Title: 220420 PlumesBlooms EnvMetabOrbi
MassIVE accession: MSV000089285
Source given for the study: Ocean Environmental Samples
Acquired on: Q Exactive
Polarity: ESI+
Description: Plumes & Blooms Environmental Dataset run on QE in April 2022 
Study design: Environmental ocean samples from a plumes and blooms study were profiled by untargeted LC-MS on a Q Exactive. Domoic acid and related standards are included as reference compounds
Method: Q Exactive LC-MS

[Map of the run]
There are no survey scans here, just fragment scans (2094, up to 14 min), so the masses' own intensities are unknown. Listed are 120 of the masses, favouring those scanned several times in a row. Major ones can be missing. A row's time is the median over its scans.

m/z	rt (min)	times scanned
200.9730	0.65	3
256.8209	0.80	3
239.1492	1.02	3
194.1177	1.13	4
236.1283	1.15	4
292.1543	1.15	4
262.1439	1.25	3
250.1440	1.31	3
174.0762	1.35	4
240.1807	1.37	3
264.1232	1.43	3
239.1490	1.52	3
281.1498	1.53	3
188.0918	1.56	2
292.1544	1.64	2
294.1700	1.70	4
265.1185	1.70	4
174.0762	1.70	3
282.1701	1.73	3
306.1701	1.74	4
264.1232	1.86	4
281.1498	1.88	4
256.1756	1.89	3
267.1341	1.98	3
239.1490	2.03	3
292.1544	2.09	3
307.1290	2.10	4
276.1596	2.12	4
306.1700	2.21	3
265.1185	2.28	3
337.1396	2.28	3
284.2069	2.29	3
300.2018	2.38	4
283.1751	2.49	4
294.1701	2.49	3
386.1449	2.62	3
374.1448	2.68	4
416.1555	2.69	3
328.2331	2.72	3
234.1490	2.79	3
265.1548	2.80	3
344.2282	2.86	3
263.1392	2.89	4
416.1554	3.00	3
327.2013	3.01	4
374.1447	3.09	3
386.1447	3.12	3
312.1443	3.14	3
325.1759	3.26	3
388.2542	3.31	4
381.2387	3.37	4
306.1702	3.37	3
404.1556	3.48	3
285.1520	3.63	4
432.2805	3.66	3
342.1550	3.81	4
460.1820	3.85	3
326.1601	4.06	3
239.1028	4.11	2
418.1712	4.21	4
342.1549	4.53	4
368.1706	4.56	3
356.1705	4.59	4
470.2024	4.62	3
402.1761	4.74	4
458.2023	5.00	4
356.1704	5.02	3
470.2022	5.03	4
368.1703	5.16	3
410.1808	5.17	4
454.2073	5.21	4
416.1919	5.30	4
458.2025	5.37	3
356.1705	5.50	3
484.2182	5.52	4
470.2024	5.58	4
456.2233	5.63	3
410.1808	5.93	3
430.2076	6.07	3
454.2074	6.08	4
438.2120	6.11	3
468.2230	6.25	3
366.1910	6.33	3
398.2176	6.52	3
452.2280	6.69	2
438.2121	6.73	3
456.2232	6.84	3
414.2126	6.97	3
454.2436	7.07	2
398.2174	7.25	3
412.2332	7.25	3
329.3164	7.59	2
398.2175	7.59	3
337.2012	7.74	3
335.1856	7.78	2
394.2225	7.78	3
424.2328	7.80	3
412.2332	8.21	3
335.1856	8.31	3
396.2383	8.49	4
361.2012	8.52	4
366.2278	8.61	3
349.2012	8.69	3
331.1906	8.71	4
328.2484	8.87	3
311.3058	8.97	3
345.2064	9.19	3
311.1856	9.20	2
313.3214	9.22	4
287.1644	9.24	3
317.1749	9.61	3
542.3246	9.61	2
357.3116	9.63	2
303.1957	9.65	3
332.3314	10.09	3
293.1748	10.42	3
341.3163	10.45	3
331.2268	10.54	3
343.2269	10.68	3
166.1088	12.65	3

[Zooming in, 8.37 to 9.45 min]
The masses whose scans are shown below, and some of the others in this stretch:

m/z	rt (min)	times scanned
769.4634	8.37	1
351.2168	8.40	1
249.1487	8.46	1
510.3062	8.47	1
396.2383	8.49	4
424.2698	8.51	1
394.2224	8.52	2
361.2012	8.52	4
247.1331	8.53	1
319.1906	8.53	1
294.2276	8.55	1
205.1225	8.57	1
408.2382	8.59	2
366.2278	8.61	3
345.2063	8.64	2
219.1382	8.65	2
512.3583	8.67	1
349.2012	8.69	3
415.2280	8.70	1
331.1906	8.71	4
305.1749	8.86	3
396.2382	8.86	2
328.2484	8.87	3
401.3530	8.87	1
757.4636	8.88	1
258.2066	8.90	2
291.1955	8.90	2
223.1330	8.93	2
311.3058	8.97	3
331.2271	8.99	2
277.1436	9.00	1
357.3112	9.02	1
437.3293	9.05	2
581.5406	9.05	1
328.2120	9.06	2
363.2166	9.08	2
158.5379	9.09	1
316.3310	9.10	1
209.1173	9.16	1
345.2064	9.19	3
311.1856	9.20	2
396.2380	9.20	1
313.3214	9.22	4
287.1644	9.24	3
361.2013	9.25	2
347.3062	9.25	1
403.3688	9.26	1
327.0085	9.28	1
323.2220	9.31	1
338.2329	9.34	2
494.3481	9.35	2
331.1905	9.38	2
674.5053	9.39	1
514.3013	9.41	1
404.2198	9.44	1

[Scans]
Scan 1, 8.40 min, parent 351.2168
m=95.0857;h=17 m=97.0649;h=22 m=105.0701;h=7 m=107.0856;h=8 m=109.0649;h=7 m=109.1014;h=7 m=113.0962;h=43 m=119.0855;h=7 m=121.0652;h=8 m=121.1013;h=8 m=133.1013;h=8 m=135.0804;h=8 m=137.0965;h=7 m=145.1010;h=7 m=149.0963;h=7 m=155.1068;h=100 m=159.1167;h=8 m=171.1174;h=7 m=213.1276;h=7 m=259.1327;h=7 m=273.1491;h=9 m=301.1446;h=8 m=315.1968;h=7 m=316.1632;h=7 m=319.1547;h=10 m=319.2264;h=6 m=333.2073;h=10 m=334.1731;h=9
Ion formula C20H31O5+; adduct and structure open. (p = 0.99).
Peak formulas, by exact mass: 333.2073 C20H29O4+ loss of H2O; 315.1968 C20H27O3+ loss of 2 H2O; 273.1491 C17H21O3+; 171.1174 C13H15+ loss of C7H16O5; 159.1167 C12H15+ loss of C8H16O5; 155.1068 C9H15O2+ loss of C11H16O3; 149.0963 C10H13O+; 137.0965 C9H13O+; 135.0804 C9H11O+; 121.1013 C9H13+; 121.0652 C8H9O+; 119.0855 C9H11+; 113.0962 C7H13O+; 109.1014 C8H13+; 109.0649 C7H9O+; 107.0856 C8H11+; 105.0701 C8H9+; 97.0649 C6H9O+; 95.0857 C7H11+

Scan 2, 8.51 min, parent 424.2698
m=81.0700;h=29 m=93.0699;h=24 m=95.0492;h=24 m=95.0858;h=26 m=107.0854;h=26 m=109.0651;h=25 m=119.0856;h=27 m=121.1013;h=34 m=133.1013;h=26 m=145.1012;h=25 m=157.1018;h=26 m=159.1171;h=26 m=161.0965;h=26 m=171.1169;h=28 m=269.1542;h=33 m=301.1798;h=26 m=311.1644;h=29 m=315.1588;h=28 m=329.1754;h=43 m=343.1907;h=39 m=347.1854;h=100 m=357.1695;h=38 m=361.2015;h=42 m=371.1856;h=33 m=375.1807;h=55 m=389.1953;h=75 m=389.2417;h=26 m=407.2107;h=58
C23H38NO6+; most likely C23H34O6 as [M+NH4]+. No structure assigned. (p = 0.91).
Peak formulas, by exact mass: 361.2015 C21H29O5+; 347.1854 C20H27O5+; 343.1907 C21H27O4+; 329.1754 C20H25O4+; 311.1644 C20H23O3+; 171.1169 C13H15+; 161.0965 C11H13O+; 159.1171 C12H15+; 157.1018 C12H13+; 121.1013 C9H13+; 119.0856 C9H11+; 109.0651 C7H9O+; 107.0854 C8H11+; 95.0858 C7H11+; 95.0492 C6H7O+; 93.0699 C7H9+; 81.0700 C6H9+

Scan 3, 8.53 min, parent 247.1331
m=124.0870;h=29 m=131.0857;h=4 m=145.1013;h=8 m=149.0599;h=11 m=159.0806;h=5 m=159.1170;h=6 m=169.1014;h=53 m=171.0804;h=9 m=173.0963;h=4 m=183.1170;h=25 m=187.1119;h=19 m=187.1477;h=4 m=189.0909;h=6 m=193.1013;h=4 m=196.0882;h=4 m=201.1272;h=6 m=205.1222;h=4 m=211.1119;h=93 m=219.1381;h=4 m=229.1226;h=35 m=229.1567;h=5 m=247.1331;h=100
Level 3: related to the [M+H]+ ion of 14-Hydroxy-Parthenolide, C=C1C(=O)OC2C1CCC(CO)=CCCC1(C)OC21, with -H2O (-18.0106 Da). That gives C15H19O3+. The scaffold is a hypothesis.
Peak formulas, by exact mass: 247.1331 C15H19O3+ precursor; 229.1226 C15H17O2+ loss of H2O; 219.1381 C14H19O2+ loss of CO; 211.1119 C15H15O+ loss of 2 H2O; 205.1222 C13H17O2+ loss of C2H2O; 201.1272 C14H17O+ loss of CH2O2; 193.1013 C15H13+ loss of 3 H2O; 189.0909 C12H13O2+ loss of C3H6O; 187.1119 C13H15O+ loss of C2H4O2; 183.1170 C14H15+ loss of CH2O2 + H2O; 173.0963 C12H13O+ loss of C3H6O2; 171.0804 C12H11O+ loss of C3H8O2; 169.1014 C13H13+ loss of C2H6O3; 159.1170 C12H15+ loss of C3H4O3; 159.0806 C11H11O+ loss of C4H8O2; 149.0599 C9H9O2+ loss of C6H10O; 131.0857 C10H11+ loss of C5H8O3

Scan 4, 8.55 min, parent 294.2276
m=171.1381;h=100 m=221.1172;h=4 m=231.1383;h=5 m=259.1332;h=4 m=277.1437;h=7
C14H32NO5+; most likely C14H28O5 as [M+NH4]+. No structure assigned. Much of the strong signal is not assigned to this ion.

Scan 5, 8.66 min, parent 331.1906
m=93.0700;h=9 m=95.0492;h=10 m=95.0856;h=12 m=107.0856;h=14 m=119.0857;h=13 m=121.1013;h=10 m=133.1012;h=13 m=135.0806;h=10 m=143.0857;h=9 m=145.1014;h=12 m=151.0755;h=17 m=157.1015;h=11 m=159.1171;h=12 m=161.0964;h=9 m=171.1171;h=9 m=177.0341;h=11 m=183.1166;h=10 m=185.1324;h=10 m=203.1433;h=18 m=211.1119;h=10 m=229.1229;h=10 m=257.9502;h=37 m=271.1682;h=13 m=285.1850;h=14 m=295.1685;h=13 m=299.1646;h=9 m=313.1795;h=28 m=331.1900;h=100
Ion formula C20H27O4+; adduct and structure open. (p = 1.00).
Peak formulas, by exact mass: 331.1900 C20H27O4+ precursor; 313.1795 C20H25O3+ loss of H2O; 299.1646 C19H23O3+ loss of CH4O; 295.1685 C20H23O2+ loss of 2 H2O; 285.1850 C19H25O2+ loss of CH2O2; 229.1229 C15H17O2+ loss of C5H10O2; 211.1119 C15H15O+ loss of C5H12O3; 203.1433 C14H19O+ loss of C6H8O3; 185.1324 C14H17+ loss of C6H10O4; 183.1166 C14H15+ loss of C6H12O4; 171.1171 C13H15+ loss of C7H12O4; 161.0964 C11H13O+ loss of C9H14O3; 159.1171 C12H15+ loss of C8H12O4; 157.1015 C12H13+ loss of C8H14O4; 151.0755 C9H11O2+ loss of C11H16O2; 143.0857 C11H11+ loss of C9H16O4; 135.0806 C9H11O+ loss of C11H16O3; 121.1013 C9H13+; 119.0857 C9H11+; 107.0856 C8H11+; 95.0856 C7H11+; 95.0492 C6H7O+; 93.0700 C7H9+

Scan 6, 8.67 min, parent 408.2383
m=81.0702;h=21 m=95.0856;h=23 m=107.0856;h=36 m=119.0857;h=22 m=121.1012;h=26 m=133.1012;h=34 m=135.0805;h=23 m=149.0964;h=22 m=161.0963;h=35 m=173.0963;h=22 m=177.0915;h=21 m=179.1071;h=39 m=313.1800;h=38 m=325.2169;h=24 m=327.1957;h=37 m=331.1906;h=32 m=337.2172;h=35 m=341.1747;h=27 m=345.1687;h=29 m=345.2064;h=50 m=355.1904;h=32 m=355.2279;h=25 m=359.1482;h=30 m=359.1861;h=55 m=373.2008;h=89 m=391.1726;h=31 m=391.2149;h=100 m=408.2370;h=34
C22H34NO6+; most likely C22H30O6 as [M+NH4]+. No structure assigned. (p = 0.96).
Peak formulas, by exact mass: 408.2370 C22H34NO6+ precursor; 373.2008 C22H29O5+ loss of H2O + NH3; 359.1861 C21H27O5+; 355.1904 C22H27O4+ loss of 2 H2O + NH3; 345.2064 C21H29O4+ loss of CH5NO2; 341.1747 C21H25O4+; 331.1906 C20H27O4+ loss of C2H7NO2; 327.1957 C21H27O3+; 313.1800 C20H25O3+; 179.1071 C11H15O2+; 177.0915 C11H13O2+; 173.0963 C12H13O+; 161.0963 C11H13O+; 149.0964 C10H13O+; 135.0805 C9H11O+; 121.1012 C9H13+; 119.0857 C9H11+; 107.0856 C8H11+; 95.0856 C7H11+; 81.0702 C6H9+

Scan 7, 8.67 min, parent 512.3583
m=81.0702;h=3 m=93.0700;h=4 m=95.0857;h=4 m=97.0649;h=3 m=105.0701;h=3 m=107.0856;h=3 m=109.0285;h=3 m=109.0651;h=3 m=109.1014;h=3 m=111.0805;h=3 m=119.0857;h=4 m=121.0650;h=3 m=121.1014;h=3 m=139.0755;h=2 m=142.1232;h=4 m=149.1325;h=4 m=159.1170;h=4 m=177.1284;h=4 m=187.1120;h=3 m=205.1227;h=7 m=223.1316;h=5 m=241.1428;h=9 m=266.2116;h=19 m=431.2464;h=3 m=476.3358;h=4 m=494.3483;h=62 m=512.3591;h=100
C28H50NO7+; most likely C28H49NO7 as [M+H]+. No structure assigned. (p = 0.84).
Peak formulas, by exact mass: 512.3591 C28H50NO7+ precursor; 494.3483 C28H48NO6+ loss of H2O; 266.2116 C16H28NO2+; 241.1428 C13H21O4+; 205.1227 C13H17O2+; 187.1120 C13H15O+; 177.1284 C12H17O+; 159.1170 C12H15+; 149.1325 C11H17+; 142.1232 C8H16NO+; 139.0755 C8H11O2+; 121.1014 C9H13+; 121.0650 C8H9O+; 119.0857 C9H11+; 111.0805 C7H11O+; 109.1014 C8H13+; 109.0651 C7H9O+; 109.0285 C6H5O2+; 107.0856 C8H11+; 105.0701 C8H9+; 97.0649 C6H9O+; 95.0857 C7H11+; 93.0700 C7H9+; 81.0702 C6H9+

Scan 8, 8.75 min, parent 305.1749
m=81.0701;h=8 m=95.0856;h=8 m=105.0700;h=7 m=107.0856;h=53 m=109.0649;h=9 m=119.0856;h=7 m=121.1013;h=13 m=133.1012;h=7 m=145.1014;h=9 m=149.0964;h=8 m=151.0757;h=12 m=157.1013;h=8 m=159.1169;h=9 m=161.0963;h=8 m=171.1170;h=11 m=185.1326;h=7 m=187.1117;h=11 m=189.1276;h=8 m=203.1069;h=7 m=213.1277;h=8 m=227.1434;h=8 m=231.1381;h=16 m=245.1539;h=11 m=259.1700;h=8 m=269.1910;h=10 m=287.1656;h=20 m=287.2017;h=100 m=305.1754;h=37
Ion formula C18H25O4+; adduct and structure open.

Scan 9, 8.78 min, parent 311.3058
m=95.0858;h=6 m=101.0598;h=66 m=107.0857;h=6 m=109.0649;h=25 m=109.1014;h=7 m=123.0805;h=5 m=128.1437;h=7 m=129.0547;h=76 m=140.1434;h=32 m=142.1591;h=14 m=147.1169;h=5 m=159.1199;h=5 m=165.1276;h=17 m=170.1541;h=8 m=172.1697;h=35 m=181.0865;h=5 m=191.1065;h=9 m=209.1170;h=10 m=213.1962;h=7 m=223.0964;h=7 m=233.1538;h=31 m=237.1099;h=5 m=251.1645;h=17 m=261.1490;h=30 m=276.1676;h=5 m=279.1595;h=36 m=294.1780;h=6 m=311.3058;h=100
Ion formula C19H39N2O+; adduct and structure open. A better scan would help confirm this. Much of the strong signal is not assigned to this ion.

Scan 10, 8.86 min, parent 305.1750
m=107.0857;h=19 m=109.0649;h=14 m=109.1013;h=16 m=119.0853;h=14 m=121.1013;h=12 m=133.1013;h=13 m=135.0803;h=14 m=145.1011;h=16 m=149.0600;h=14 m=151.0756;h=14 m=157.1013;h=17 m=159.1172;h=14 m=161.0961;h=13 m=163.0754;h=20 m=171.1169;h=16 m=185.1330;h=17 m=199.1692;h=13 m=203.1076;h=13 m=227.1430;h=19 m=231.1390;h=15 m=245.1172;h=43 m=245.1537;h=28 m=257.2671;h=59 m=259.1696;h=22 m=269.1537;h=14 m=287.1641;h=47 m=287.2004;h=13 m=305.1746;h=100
Ion formula C18H25O4+; adduct and structure open. (p = 0.99).
Peak formulas, by exact mass: 305.1746 C18H25O4+ precursor; 287.1641 C18H23O3+ loss of H2O; 269.1537 C18H21O2+ loss of 2 H2O; 259.1696 C17H23O2+ loss of CH2O2; 245.1537 C16H21O2+ loss of C2H4O2; 245.1172 C15H17O3+ loss of C3H8O; 231.1390 C15H19O2+ loss of C3H6O2; 227.1430 C16H19O+ loss of C2H6O3; 203.1076 C13H15O2+ loss of C5H10O2; 185.1330 C14H17+ loss of C4H8O4; 171.1169 C13H15+ loss of C5H10O4; 163.0754 C10H11O2+ loss of C8H14O2; 161.0961 C11H13O+ loss of C7H12O3; 159.1172 C12H15+ loss of C6H10O4; 157.1013 C12H13+ loss of C6H12O4; 151.0756 C9H11O2+ loss of C9H14O2; 149.0600 C9H9O2+ loss of C9H16O2; 135.0803 C9H11O+ loss of C9H14O3; 121.1013 C9H13+ loss of C9H12O4; 119.0853 C9H11+ loss of C9H14O4; 109.1013 C8H13+ loss of C10H12O4; 109.0649 C7H9O+ loss of C11H16O3; 107.0857 C8H11+ loss of C10H14O4

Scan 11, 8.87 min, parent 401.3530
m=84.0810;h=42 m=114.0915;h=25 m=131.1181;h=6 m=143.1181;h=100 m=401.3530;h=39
Ion C26H45N2O+; neutral C26H44N2O, RDBE 6; structure open.
Peak formulas, by exact mass: 401.3530 C26H45N2O+ precursor; 143.1181 C7H15N2O+; 131.1181 C6H15N2O+; 114.0915 C6H12NO+; 84.0810 C5H10N+

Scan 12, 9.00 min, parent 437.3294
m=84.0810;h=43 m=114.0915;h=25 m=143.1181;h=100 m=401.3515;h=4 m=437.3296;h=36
By mass alone: 143.1181 C7H15N2O+, 114.0915 C6H12NO+, 84.0810 C5H10N+. No formula scored well. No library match.

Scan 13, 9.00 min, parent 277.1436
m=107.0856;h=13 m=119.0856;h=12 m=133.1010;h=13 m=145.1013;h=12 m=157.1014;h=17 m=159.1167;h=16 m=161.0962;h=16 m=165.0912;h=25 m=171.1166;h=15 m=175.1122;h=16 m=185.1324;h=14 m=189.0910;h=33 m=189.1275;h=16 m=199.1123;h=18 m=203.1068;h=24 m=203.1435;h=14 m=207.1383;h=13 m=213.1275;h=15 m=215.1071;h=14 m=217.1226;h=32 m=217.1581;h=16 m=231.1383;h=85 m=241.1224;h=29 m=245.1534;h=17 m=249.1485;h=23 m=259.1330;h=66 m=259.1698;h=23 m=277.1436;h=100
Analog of Terrecyclic Acid (C=C1C(=O)CC2C3CCC(C(=O)O)C12CC3(C)C); mass difference +27.9949, +CO. Likely C16H20O4, observed as [M+H]+. The link is tentative.
Peak formulas, by exact mass: 277.1436 C16H21O4+ precursor; 259.1330 C16H19O3+ loss of H2O; 249.1485 C15H21O3+ loss of CO; 241.1224 C16H17O2+ loss of 2 H2O; 231.1383 C15H19O2+ loss of CH2O2; 217.1226 C14H17O2+ loss of C2H4O2; 213.1275 C15H17O+ loss of CH2O2 + H2O; 207.1383 C13H19O2+ loss of C3H2O2; 203.1435 C14H19O+ loss of C2H2O3; 203.1068 C13H15O2+ loss of C3H6O2; 199.1123 C14H15O+ loss of C2H6O3; 189.1275 C13H17O+ loss of C3H4O3; 189.0910 C12H13O2+ loss of C4H8O2; 185.1324 C14H17+ loss of C2H4O4; 175.1122 C12H15O+ loss of C4H6O3; 171.1166 C13H15+ loss of C3H6O4; 165.0912 C10H13O2+ loss of C6H8O2; 161.0962 C11H13O+ loss of C5H8O3; 159.1167 C12H15+ loss of C4H6O4; 157.1014 C12H13+ loss of C4H8O4; 119.0856 C9H11+ loss of C7H10O4; 107.0856 C8H11+ loss of C8H10O4

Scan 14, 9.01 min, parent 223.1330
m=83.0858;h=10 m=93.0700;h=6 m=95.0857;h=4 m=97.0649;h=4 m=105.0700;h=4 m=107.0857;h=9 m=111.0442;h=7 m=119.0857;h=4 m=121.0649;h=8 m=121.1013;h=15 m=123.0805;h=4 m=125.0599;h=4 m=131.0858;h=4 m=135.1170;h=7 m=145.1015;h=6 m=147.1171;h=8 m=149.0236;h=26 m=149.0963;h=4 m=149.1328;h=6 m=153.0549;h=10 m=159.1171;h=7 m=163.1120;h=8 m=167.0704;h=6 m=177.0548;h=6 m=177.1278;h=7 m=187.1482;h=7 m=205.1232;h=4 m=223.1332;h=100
Ion formula C13H19O3+; adduct and structure open. Possibly formed in the source. (p = 1.00).
Peak formulas, by exact mass: 223.1332 C13H19O3+ precursor; 205.1232 C13H17O2+ loss of H2O; 177.1278 C12H17O+ loss of CH2O2; 167.0704 C9H11O3+ loss of C4H8; 163.1120 C11H15O+ loss of C2H4O2; 159.1171 C12H15+ loss of CH2O2 + H2O; 153.0549 C8H9O3+ loss of C5H10; 149.1328 C11H17+ loss of C2H2O3; 149.0963 C10H13O+ loss of C3H6O2; 147.1171 C11H15+ loss of C2H4O3; 135.1170 C10H15+ loss of C3H4O3; 131.0858 C10H11+ loss of C3H8O3; 125.0599 C7H9O2+ loss of C6H10O; 123.0805 C8H11O+ loss of C5H8O2; 121.1013 C9H13+ loss of C4H6O3; 121.0649 C8H9O+ loss of C5H10O2; 119.0857 C9H11+ loss of C4H8O3; 111.0442 C6H7O2+ loss of C7H12O; 107.0857 C8H11+ loss of C5H8O3; 105.0700 C8H9+ loss of C5H10O3; 97.0649 C6H9O+ loss of C7H10O2; 95.0857 C7H11+ loss of C6H8O3; 93.0700 C7H9+ loss of C6H10O3; 83.0858 C6H11+ loss of C7H8O3

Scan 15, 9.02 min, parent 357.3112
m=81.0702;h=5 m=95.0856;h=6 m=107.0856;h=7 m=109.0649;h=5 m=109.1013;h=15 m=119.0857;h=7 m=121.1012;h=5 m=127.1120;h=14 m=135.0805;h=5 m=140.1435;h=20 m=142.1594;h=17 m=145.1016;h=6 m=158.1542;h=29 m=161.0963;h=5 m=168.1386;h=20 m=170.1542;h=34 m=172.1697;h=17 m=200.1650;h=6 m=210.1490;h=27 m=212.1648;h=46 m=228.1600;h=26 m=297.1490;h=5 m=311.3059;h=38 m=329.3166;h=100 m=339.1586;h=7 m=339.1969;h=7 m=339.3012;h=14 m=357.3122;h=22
C20H41N2O3+; most likely C20H40N2O3 as [M+H]+. No structure assigned. (p = 0.96).
Peak formulas, by exact mass: 357.3122 C20H41N2O3+ precursor; 339.3012 C20H39N2O2+ loss of H2O; 329.3166 C19H41N2O2+ loss of CO; 311.3059 C19H39N2O+ loss of CH2O2; 228.1600 C12H22NO3+ loss of C8H19N; 212.1648 C12H22NO2+ loss of C8H19NO; 200.1650 C11H22NO2+ loss of C9H19NO; 172.1697 C10H22NO+ loss of C10H19NO2; 170.1542 C10H20NO+ loss of C10H21NO2; 168.1386 C10H18NO+ loss of C10H23NO2; 161.0963 C11H13O+; 158.1542 C9H20NO+ loss of C11H21NO2; 142.1594 C9H20N+; 140.1435 C9H18N+; 135.0805 C9H11O+; 127.1120 C8H15O+; 121.1012 C9H13+; 119.0857 C9H11+; 109.1013 C8H13+; 109.0649 C7H9O+; 107.0856 C8H11+; 95.0856 C7H11+; 81.0702 C6H9+

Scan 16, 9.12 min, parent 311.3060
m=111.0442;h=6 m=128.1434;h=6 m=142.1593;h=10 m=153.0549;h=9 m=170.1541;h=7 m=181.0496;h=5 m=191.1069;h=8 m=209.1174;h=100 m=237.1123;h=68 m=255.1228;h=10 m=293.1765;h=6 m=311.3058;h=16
Ion formula C19H39N2O+; adduct and structure open. A better scan would help confirm this. Much of the strong signal is not assigned to this ion.

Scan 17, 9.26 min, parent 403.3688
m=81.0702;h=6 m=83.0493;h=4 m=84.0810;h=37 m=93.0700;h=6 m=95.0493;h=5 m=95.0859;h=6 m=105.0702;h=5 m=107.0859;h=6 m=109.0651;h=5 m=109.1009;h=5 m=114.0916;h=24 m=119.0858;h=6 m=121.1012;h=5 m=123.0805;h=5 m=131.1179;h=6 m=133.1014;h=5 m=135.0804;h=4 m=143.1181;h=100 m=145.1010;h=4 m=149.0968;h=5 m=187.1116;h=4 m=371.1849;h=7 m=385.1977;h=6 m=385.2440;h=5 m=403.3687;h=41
C26H47N2O+; most likely C26H46N2O as [M+H]+. No structure assigned. (p = 0.92).
Peak formulas, by exact mass: 403.3687 C26H47N2O+ precursor; 187.1116 C13H15O+; 149.0968 C10H13O+; 143.1181 C7H15N2O+; 135.0804 C9H11O+; 131.1179 C6H15N2O+; 123.0805 C8H11O+; 121.1012 C9H13+; 119.0858 C9H11+; 114.0916 C6H12NO+; 109.1009 C8H13+; 109.0651 C7H9O+; 107.0859 C8H11+; 105.0702 C8H9+; 95.0859 C7H11+; 95.0493 C6H7O+; 93.0700 C7H9+; 84.0810 C5H10N+; 83.0493 C5H7O+; 81.0702 C6H9+
Possible structures for C26H46N2O [M+H]+ (probability): CC(=O)NCCCCNCC=C(C)CCC=C(C)CCC=C(C)CCC=C(C)C (in silico): 0.10; C=C1CCC2C(C)(C)CCCC2(C)C1CCC(C)=CCNCCCCNC(C)=O (in silico): 0.03; not listed: 0.87

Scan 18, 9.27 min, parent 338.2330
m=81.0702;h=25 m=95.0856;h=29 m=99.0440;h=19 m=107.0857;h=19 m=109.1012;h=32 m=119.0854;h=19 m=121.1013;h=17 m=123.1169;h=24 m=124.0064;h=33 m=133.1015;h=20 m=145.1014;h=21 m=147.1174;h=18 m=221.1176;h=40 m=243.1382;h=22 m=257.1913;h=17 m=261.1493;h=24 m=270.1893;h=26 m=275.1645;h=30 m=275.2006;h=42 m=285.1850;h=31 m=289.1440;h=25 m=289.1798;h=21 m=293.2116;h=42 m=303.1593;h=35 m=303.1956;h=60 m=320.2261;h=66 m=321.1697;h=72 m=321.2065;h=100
Mass differences fit NH3 to 321.2065, H2O + NH3 to 303.1956, CH3NO to 293.2116. By mass alone: 147.1174 C11H15+, 123.1169 C9H15+, 121.1013 C9H13+, 119.0854 C9H11+, 109.1012 C8H13+, 107.0857 C8H11+, 99.0440 C5H7O2+, 95.0856 C7H11+, 81.0702 C6H9+. No formula scored well. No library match.

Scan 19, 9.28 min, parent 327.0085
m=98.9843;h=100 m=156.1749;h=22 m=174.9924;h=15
Ion formula C9H19Cl3O4P+; adduct and structure open. (p = 0.97)

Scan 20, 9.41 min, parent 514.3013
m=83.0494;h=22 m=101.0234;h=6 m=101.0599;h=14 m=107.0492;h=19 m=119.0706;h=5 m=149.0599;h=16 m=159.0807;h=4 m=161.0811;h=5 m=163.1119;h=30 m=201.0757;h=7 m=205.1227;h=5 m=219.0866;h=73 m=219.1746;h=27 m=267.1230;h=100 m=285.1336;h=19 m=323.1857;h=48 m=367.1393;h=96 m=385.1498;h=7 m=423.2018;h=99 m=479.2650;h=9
C26H44NO9+; most likely C26H40O9 as [M+NH4]+. No structure assigned. (p = 0.97).
Peak formulas, by exact mass: 479.2650 C26H39O8+ loss of H2O + NH3; 385.1498 C18H25O9+ loss of C8H19N; 323.1857 C18H27O5+ loss of C8H17NO4; 285.1336 C14H21O6+; 267.1230 C14H19O5+; 219.1746 C15H23O+; 219.0866 C9H15O6+; 205.1227 C13H17O2+; 201.0757 C9H13O5+; 163.1119 C11H15O+; 161.0811 C7H13O4+; 159.0807 C11H11O+; 149.0599 C9H9O2+; 119.0706 C5H11O3+; 107.0492 C7H7O+; 101.0599 C5H9O2+; 101.0234 C4H5O3+; 83.0494 C5H7O+
Possible structures for C26H40O9 [M+NH4]+ (probability): CC(C)(C)c1cc(CCC(=O)OCC(CO)(CO)COC(=O)CCC(=O)O)cc(C(C)(C)C)c1O (in silico): 0.17; not listed: 0.83

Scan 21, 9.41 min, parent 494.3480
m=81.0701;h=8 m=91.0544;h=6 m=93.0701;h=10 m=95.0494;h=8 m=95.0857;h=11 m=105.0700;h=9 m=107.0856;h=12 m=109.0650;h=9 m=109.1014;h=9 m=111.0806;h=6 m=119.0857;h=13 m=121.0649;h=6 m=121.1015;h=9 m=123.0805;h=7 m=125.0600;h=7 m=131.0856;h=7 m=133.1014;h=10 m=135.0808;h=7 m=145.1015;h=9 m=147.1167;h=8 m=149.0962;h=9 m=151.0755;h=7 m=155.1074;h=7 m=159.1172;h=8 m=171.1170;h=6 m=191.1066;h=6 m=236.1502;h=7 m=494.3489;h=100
lyso-DGTS or lyso-DGTA betaine lipid; LDGTS 18:4; C28H47NO6; [M+H]+.
Peak formulas, by exact mass: 494.3489 C28H48NO6+ precursor; 236.1502 C10H22NO5+; 191.1066 C12H15O2+; 171.1170 C13H15+; 159.1172 C12H15+; 155.1074 C9H15O2+; 151.0755 C9H11O2+; 149.0962 C10H13O+; 147.1167 C11H15+; 135.0808 C9H11O+; 131.0856 C10H11+; 125.0600 C7H9O2+; 123.0805 C8H11O+; 121.1015 C9H13+; 121.0649 C8H9O+; 119.0857 C9H11+; 111.0806 C7H11O+; 109.1014 C8H13+; 109.0650 C7H9O+; 107.0856 C8H11+; 105.0700 C8H9+; 95.0857 C7H11+; 95.0494 C6H7O+; 93.0701 C7H9+; 91.0544 C7H7+; 81.0701 C6H9+

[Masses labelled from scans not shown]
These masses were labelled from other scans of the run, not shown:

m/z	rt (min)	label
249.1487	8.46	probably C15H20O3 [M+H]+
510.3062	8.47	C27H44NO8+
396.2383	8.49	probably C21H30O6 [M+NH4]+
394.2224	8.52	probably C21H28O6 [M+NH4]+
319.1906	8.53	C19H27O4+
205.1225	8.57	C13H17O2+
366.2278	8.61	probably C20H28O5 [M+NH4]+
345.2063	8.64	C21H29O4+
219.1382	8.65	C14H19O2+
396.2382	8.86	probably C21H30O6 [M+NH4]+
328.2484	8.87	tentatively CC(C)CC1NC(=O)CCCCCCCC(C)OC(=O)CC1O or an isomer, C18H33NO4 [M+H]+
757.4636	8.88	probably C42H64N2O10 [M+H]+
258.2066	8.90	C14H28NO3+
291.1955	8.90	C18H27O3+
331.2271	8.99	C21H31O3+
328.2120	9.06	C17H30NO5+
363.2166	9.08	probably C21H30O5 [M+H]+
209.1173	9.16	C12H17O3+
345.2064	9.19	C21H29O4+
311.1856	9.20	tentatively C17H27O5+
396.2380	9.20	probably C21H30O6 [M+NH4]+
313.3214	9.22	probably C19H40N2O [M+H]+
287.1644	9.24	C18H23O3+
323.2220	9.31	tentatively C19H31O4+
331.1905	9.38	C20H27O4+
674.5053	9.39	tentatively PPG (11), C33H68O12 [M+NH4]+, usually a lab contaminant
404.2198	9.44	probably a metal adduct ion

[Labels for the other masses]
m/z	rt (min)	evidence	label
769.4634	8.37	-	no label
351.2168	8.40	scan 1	C20H31O5+
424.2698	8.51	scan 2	probably C23H34O6 [M+NH4]+
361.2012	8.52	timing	probably [M+H-H2O]+ of the molecule that gives 396.2383 (C21H30O6)
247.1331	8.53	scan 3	C15H19O3+
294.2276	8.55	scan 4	probably C14H28O5 [M+NH4]+ (the spectrum may be mixed)
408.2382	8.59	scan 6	probably C22H30O6 [M+NH4]+
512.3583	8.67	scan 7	probably C28H49NO7 [M+H]+
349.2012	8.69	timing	probably [M+H]+ of the molecule that gives 366.2278 (C20H28O5)
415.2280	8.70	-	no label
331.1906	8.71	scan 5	C20H27O4+
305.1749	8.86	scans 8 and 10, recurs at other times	probably C18H25O4+ (perhaps background, or a peak's tail)
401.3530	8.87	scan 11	C26H45N2O+
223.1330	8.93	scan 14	C13H19O3+
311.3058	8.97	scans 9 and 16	probably C19H39N2O+ (the spectrum may be mixed)
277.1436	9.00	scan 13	probably C16H20O4 [M+H]+
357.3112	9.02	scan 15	probably C20H40N2O3 [M+H]+
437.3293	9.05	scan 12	no label
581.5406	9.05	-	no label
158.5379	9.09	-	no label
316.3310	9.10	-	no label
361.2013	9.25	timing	probably [M+H-H2O]+ of the molecule that gives 396.2380 (C21H30O6)
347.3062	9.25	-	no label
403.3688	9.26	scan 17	probably C26H46N2O [M+H]+
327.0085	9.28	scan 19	C9H19Cl3O4P+
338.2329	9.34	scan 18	no label
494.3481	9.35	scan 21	LDGTS 18:4, C28H47NO6 [M+H]+
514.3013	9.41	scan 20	probably C26H40O9 [M+NH4]+

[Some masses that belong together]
- At 8.49 min, 2 masses probably come from one molecule, C21H30O6: 396.2383 [M+NH4]+ and 361.2012 [M+H-H2O]+.
- At 8.61 min, 2 masses probably come from one molecule, C20H28O5: 366.2278 [M+NH4]+ and 349.2012 [M+H]+.
- At 9.20 min, 2 masses probably come from one molecule, C21H30O6: 396.2380 [M+NH4]+ and 361.2013 [M+H-H2O]+.